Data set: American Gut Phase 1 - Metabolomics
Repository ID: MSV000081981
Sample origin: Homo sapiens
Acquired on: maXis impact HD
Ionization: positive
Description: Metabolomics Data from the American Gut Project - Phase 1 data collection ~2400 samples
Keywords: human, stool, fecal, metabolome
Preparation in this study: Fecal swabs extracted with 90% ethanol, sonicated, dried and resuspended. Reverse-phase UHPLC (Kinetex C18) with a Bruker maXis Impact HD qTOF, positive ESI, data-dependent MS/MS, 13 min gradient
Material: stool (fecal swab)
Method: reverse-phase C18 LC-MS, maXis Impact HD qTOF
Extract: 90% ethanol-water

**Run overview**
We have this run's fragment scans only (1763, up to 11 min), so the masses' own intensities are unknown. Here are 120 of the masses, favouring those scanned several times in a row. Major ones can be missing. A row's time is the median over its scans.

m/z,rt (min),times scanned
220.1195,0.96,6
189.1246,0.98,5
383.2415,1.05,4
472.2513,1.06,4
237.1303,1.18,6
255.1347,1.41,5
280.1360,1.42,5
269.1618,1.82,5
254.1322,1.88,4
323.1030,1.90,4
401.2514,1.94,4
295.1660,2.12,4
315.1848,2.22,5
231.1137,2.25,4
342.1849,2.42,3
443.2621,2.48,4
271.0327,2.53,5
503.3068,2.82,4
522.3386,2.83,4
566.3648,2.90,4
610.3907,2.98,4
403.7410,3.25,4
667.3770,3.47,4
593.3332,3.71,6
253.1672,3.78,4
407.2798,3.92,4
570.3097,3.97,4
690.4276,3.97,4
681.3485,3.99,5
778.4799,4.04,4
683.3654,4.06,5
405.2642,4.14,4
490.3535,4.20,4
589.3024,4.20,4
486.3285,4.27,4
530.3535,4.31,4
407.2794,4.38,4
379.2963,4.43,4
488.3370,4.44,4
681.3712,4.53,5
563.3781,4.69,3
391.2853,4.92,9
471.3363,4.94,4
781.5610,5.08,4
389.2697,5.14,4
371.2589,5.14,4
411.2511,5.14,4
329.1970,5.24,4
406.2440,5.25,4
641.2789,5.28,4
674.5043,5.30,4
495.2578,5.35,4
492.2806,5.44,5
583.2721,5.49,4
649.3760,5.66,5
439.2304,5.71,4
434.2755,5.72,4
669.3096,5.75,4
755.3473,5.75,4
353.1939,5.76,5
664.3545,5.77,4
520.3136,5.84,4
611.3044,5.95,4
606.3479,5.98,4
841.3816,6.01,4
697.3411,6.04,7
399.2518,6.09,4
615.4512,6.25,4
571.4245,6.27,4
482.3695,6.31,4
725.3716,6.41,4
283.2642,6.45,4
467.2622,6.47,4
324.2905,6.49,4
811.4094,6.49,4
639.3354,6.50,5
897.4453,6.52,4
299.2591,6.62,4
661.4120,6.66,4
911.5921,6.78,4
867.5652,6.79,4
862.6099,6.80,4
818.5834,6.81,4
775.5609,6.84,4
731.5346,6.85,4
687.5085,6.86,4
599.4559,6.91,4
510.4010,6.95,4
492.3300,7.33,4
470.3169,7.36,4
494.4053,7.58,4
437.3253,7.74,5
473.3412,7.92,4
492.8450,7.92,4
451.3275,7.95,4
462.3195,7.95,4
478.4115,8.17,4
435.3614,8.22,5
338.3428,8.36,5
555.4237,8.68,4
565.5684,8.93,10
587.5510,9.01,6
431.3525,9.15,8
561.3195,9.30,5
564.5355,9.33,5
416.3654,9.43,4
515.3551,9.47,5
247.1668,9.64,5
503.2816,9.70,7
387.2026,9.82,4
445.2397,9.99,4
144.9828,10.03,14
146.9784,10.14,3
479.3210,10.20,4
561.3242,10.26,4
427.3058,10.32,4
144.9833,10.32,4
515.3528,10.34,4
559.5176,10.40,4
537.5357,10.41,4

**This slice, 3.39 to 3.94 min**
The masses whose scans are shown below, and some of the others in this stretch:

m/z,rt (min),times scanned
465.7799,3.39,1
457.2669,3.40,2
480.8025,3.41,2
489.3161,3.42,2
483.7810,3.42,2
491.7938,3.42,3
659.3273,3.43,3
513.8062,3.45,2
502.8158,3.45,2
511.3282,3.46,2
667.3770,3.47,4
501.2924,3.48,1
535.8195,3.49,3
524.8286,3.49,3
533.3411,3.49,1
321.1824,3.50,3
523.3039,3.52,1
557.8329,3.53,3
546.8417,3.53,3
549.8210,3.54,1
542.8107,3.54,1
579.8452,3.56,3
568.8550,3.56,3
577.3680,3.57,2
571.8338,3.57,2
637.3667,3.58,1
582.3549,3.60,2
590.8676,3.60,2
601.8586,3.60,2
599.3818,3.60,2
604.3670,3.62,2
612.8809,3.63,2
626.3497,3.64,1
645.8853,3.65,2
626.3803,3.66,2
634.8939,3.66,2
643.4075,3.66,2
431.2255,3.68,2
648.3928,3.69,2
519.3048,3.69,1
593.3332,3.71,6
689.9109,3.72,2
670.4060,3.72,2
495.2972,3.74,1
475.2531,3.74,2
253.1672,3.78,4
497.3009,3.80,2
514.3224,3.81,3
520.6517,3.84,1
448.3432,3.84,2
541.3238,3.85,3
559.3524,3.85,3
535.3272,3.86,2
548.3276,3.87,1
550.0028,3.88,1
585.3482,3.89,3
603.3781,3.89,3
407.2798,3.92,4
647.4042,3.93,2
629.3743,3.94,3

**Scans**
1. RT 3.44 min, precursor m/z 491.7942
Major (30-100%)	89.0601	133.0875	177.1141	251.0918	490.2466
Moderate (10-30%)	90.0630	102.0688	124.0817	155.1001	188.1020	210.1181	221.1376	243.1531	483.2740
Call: Low-mass fragments fit 89.0601 C4H9O2+.

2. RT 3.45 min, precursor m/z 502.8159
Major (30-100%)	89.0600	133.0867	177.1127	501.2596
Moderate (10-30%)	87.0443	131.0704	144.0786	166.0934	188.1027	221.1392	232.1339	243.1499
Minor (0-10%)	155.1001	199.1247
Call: Low-mass fragments fit 131.0704 C6H11O3+, 89.0600 C4H9O2+, 87.0443 C4H7O2+.

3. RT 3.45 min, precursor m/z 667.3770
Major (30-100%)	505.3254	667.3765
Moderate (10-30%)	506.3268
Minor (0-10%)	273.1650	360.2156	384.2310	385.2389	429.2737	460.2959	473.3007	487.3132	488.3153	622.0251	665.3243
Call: Mass differences fit C6H10O5 to 505.3254, C6H12O6 to 487.3132.

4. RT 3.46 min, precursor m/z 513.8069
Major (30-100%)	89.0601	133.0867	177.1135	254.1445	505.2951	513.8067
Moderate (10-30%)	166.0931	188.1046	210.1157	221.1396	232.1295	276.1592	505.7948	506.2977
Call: Low-mass fragments fit 89.0601 C4H9O2+.

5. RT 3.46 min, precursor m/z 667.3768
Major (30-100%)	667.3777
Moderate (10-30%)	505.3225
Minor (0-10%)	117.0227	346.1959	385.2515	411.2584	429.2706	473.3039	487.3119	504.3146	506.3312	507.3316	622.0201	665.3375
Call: Mass differences fit C6H10O5 to 505.3225, C6H12O6 to 487.3119.

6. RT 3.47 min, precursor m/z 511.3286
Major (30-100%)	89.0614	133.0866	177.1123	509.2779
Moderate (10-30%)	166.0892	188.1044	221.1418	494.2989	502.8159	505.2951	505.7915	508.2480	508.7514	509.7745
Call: Ion formula probably C28H47O8+. A better scan would help confirm this. Much of the strong signal is not assigned to this ion.

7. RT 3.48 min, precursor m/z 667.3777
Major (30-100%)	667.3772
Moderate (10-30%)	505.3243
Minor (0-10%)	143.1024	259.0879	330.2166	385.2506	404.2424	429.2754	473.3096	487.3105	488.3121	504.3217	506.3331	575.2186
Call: Ion formula probably C30H51N8O9+. Estimated probability 0.57.
Peaks: 330.2166 C19H28N3O2+ | 404.2424 C23H34NO5+ | 505.3243 C24H41N8O4+ | 667.3772 C30H51N8O9+ (precursor)

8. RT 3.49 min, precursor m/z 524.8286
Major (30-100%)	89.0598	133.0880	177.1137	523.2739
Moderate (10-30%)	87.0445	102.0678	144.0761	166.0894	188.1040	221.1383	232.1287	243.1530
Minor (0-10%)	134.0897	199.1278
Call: Low-mass fragments fit 144.0761 C5H10N3O2+, 89.0598 C4H9O2+, 87.0445 C4H7O2+.

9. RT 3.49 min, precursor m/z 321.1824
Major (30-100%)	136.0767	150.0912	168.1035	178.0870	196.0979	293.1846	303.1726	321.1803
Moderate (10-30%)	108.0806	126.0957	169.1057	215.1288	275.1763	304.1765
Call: The ion is C17H25N2O4+. A better scan would help confirm this.

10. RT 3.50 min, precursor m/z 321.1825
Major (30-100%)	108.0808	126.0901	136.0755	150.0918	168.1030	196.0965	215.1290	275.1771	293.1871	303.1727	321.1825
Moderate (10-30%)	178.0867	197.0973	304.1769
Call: C17H25N2O4+; most likely C17H24N2O4 as [M+H]+. No structure assigned. Estimated probability 0.88.
Peaks: 108.0808 C7H10N+ | 126.0901 C7H12NO+ | 136.0755 C8H10NO+ | 150.0918 C9H12NO+ | 178.0867 C10H12NO2+ | 196.0965 C10H14NO3+ | 215.1290 C14H17NO+• | 293.1871 C16H25N2O3+ loss of CO | 321.1825 C17H25N2O4+ (precursor)

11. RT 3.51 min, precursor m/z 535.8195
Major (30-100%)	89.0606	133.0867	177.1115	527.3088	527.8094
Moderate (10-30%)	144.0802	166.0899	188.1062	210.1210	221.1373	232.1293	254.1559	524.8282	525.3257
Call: Low-mass fragments fit 144.0802 C10H10N+.

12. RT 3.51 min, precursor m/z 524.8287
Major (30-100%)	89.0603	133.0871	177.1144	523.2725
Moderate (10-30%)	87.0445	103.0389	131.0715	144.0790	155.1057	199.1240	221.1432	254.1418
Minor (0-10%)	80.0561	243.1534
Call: Low-mass fragments fit 103.0389 C4H7O3+, 89.0603 C4H9O2+, 87.0445 C4H7O2+.

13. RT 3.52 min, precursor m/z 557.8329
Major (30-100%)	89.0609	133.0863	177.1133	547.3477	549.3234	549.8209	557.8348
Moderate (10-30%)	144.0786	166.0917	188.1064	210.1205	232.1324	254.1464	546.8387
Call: No annotation.

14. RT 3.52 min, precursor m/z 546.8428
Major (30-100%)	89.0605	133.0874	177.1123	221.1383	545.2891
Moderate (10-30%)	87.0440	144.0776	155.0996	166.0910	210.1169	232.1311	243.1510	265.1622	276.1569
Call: Low-mass fragments fit 89.0605 C4H9O2+, 87.0440 C4H7O2+.

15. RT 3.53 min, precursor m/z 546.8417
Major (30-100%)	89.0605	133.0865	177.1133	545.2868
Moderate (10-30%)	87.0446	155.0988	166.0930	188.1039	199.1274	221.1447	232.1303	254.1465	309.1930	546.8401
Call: Low-mass fragments fit 89.0605 C4H9O2+, 87.0446 C4H7O2+.

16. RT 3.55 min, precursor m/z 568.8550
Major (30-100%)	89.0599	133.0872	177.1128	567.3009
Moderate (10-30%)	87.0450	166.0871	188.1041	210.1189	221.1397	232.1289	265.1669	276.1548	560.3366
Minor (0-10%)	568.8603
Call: Low-mass fragments fit 89.0599 C4H9O2+.

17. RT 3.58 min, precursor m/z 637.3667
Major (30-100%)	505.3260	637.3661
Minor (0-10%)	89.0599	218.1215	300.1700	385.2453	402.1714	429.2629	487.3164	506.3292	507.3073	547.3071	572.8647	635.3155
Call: Mass differences fit C5H8O4 to 505.3260. Low-mass fragments fit 89.0599 C4H9O2+.

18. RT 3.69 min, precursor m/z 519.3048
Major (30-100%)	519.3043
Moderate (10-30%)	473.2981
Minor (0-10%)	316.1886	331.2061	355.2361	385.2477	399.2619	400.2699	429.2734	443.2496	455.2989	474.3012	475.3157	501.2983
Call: Mass differences fit CO2 to 475.3157, CH2O2 to 473.2981.

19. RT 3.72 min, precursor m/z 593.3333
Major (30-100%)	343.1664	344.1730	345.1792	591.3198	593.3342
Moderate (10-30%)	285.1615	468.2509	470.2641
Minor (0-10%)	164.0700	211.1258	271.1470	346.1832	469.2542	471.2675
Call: C33H45N4O6+; most likely C33H44N4O6 as [M+H]+. No structure assigned. Estimated probability 0.86. Likely class: Tetrapyrroles and derivatives.
Possible structures for C33H44N4O6 [M+H]+ (probability): 0.12 CCC1=C(C)C(=O)NC1CC1=NC(=Cc2[nH]c(CC3NC(=O)C(CC)C3C)c(C)c2CCC(=O)O)C(CCC(=O)O)=C1C (in silico) | 0.04 CCC=C(C)C(Cc1[nH]c(C=C2N=C(CC3NC(=O)C(C)=C3CC)C(C)=C2CCC(=O)O)c(CCC(=O)O)c1C)NC=O | 0.84 other
Peaks: 285.1615 C22H21+ | 470.2641 C26H36N3O5+ | 593.3342 C33H45N4O6+ (precursor)

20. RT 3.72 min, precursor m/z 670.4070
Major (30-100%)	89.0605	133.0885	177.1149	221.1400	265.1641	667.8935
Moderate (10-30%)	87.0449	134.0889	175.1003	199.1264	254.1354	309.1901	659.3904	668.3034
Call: Low-mass fragments fit 89.0605 C4H9O2+, 87.0449 C4H7O2+.

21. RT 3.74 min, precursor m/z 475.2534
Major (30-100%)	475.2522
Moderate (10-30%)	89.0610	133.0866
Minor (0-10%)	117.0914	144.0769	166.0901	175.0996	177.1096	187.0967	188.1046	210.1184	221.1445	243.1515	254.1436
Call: Low-mass fragments fit 117.0914 C6H13O2+.

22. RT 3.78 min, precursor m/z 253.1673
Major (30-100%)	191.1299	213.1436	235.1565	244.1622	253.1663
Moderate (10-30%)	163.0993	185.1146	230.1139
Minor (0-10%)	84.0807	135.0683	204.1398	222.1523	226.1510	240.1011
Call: Mass differences fit H2O to 235.1565. Low-mass fragments fit 84.0807 C5H10N+.

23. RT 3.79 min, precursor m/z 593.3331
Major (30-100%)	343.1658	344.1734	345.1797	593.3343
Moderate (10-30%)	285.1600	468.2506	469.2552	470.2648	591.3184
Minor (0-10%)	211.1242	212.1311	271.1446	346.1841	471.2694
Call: C33H45N4O6+; most likely C33H44N4O6 as [M+H]+. No structure assigned. Estimated probability 0.87. Likely class: Tetrapyrroles and derivatives.
Possible structures for C33H44N4O6 [M+H]+ (probability): 0.12 CCC1=C(C)C(=O)NC1CC1=NC(=Cc2[nH]c(CC3NC(=O)C(CC)C3C)c(C)c2CCC(=O)O)C(CCC(=O)O)=C1C (in silico) | 0.04 CCC=C(C)C(Cc1[nH]c(C=C2N=C(CC3NC(=O)C(C)=C3CC)C(C)=C2CCC(=O)O)c(CCC(=O)O)c1C)NC=O | 0.84 other
Peaks: 271.1446 C16H19N2O2+ | 285.1600 C17H21N2O2+ | 343.1658 C19H23N2O4+ | 344.1734 C22H22N3O+ | 469.2552 C28H37O6+ | 470.2648 C26H36N3O5+ | 593.3343 C33H45N4O6+ (precursor)

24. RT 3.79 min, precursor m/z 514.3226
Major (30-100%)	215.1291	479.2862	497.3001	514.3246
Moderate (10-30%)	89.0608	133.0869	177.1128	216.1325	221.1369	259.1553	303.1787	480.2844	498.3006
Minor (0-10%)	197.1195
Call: The ion is C23H48NO11+. Estimated probability 0.95.
Peaks: 177.1128 C8H17O4+ | 215.1291 C14H17NO+• | 221.1369 C10H21O5+ | 259.1553 C16H21NO2+• | 479.2862 C23H43O10+ loss of H2O + NH3 | 514.3246 C23H48NO11+ (precursor)

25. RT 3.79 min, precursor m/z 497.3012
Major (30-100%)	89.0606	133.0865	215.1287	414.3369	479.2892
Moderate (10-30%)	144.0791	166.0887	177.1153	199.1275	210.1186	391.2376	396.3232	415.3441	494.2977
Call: Mass differences fit H2O to 479.2892.

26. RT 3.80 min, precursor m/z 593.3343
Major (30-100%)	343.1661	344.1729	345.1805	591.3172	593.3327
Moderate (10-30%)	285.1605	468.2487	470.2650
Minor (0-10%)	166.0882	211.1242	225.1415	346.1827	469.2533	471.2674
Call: C33H45N4O6+; most likely C33H44N4O6 as [M+H]+. No structure assigned. Estimated probability 0.86. Likely class: Tetrapyrroles and derivatives.
Possible structures for C33H44N4O6 [M+H]+ (probability): 0.12 CCC1=C(C)C(=O)NC1CC1=NC(=Cc2[nH]c(CC3NC(=O)C(CC)C3C)c(C)c2CCC(=O)O)C(CCC(=O)O)=C1C (in silico) | 0.04 CCC=C(C)C(Cc1[nH]c(C=C2N=C(CC3NC(=O)C(C)=C3CC)C(C)=C2CCC(=O)O)c(CCC(=O)O)c1C)NC=O | 0.84 other
Peaks: 285.1605 C17H21N2O2+ | 343.1661 C19H23N2O4+ | 345.1805 C19H25N2O4+ | 468.2487 C26H34N3O5+ | 470.2650 C26H36N3O5+ | 593.3327 C33H45N4O6+ (precursor)

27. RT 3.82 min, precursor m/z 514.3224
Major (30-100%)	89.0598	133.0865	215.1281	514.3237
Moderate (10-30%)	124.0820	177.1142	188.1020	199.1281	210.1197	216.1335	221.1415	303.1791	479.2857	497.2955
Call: The ion is C23H48NO11+. Estimated probability 0.95.
Peaks: 89.0598 C4H9O2+ | 177.1142 C11H15NO+• | 215.1281 C11H19O4+ | 221.1415 C13H19NO2+• | 479.2857 C23H43O10+ loss of H2O + NH3 | 497.2955 C23H45O11+ loss of NH3 | 514.3237 C23H48NO11+ (precursor)

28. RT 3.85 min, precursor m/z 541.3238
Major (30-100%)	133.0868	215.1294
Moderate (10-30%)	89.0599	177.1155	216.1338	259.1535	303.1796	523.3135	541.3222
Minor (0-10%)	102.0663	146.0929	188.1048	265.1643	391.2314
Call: The ion is C25H49O12+. A better scan would help confirm this.

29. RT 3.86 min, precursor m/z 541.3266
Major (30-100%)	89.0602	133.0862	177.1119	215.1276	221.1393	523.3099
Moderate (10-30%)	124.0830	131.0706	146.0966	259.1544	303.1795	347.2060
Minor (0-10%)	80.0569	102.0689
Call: Low-mass fragments fit 146.0966 C10H12N+, 131.0706 C6H11O3+, 89.0602 C4H9O2+.

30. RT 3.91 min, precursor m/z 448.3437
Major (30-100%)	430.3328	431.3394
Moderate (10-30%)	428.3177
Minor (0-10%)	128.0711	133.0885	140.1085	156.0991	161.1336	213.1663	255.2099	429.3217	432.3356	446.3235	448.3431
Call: The ion is C27H46NO4+. Estimated probability 1.00. Likely class: Steroids and steroid derivatives.
Peaks: 128.0711 C6H10NO2+ | 430.3328 C27H44NO3+ loss of H2O | 431.3394 C27H45NO3+• | 448.3431 C27H46NO4+ (precursor)

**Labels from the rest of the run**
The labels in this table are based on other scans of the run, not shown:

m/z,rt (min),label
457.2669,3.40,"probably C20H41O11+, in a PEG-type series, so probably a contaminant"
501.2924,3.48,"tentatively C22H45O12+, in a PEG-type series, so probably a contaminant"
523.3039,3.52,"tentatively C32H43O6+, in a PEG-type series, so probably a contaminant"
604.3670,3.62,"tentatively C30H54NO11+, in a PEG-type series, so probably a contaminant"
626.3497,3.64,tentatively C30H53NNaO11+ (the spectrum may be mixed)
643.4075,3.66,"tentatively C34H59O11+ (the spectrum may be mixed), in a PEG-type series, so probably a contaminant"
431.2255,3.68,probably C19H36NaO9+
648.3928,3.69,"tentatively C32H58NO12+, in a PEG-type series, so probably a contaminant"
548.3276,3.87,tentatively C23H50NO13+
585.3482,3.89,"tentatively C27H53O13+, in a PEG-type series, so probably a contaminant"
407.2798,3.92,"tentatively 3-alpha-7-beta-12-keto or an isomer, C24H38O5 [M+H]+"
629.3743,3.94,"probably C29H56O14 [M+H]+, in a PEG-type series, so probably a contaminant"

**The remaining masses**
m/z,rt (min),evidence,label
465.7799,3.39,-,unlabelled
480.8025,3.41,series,"probably an ethoxylated polymer, in a series 44.026 Da apart in neutral mass"
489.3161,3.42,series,"probably an ethoxylated polymer, in a series 44.026 Da apart in neutral mass"
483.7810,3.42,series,"probably an ethoxylated polymer, in a series 44.026 Da apart in neutral mass"
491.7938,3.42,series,"probably an ethoxylated polymer, in a series 44.026 Da apart in neutral mass"
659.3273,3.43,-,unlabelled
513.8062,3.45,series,"probably an ethoxylated polymer, in a series 44.026 Da apart in neutral mass"
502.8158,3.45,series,"probably an ethoxylated polymer, in a series 44.026 Da apart in neutral mass"
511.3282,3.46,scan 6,"tentatively C28H47O8+ (the spectrum may be mixed), in a PEG-type series, so probably a contaminant"
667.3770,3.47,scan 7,tentatively C30H51N8O9+
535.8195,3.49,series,"probably an ethoxylated polymer, in a series 44.026 Da apart in neutral mass"
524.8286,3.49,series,"probably an ethoxylated polymer, in a series 44.026 Da apart in neutral mass"
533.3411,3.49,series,"probably an ethoxylated polymer, in a series 44.026 Da apart in neutral mass"
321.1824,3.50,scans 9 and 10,probably C17H24N2O4 [M+H]+
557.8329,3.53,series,"probably an ethoxylated polymer, in a series 44.026 Da apart in neutral mass"
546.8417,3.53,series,"probably an ethoxylated polymer, in a series 44.026 Da apart in neutral mass"
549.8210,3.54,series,"probably an ethoxylated polymer, in a series 44.026 Da apart in neutral mass"
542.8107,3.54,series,"probably an ethoxylated polymer, in a series 44.026 Da apart in neutral mass"
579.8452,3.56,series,"probably an ethoxylated polymer, in a series 44.026 Da apart in neutral mass"
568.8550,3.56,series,"probably an ethoxylated polymer, in a series 44.026 Da apart in neutral mass"
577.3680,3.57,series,"probably an ethoxylated polymer, in a series 44.026 Da apart in neutral mass"
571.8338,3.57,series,"probably an ethoxylated polymer, in a series 44.026 Da apart in neutral mass"
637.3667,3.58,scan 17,unlabelled
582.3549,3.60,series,"probably an ethoxylated polymer, in a series 44.026 Da apart in neutral mass"
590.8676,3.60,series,"probably an ethoxylated polymer, in a series 44.026 Da apart in neutral mass"
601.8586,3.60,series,"probably an ethoxylated polymer, in a series 44.026 Da apart in neutral mass"
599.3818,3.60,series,"probably an ethoxylated polymer, in a series 44.026 Da apart in neutral mass"
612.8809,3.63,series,"probably an ethoxylated polymer, in a series 44.026 Da apart in neutral mass"
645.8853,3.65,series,"probably an ethoxylated polymer, in a series 44.026 Da apart in neutral mass"
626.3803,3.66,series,"probably an ethoxylated polymer, in a series 44.026 Da apart in neutral mass"
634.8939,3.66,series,"probably an ethoxylated polymer, in a series 44.026 Da apart in neutral mass"
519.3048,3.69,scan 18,unlabelled
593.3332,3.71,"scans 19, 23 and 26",probably C33H44N4O6 [M+H]+
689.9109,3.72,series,"probably an ethoxylated polymer, in a series 44.026 Da apart in neutral mass"
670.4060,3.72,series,"probably an ethoxylated polymer, in a series 44.026 Da apart in neutral mass"
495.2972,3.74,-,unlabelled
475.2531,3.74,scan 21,unlabelled
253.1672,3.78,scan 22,unlabelled
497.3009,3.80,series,"probably an ethoxylated polymer, in a series 44.026 Da apart in neutral mass"
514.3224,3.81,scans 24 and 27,C23H48NO11+
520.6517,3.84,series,"probably an ethoxylated polymer, in a series 44.026 Da apart in neutral mass"
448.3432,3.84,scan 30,C27H46NO4+
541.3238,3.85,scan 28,"probably C25H49O12+, in a PEG-type series, so probably a contaminant"
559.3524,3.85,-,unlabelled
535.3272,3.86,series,"probably an ethoxylated polymer, in a series 44.026 Da apart in neutral mass"
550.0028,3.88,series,"probably an ethoxylated polymer, in a series 44.026 Da apart in neutral mass"
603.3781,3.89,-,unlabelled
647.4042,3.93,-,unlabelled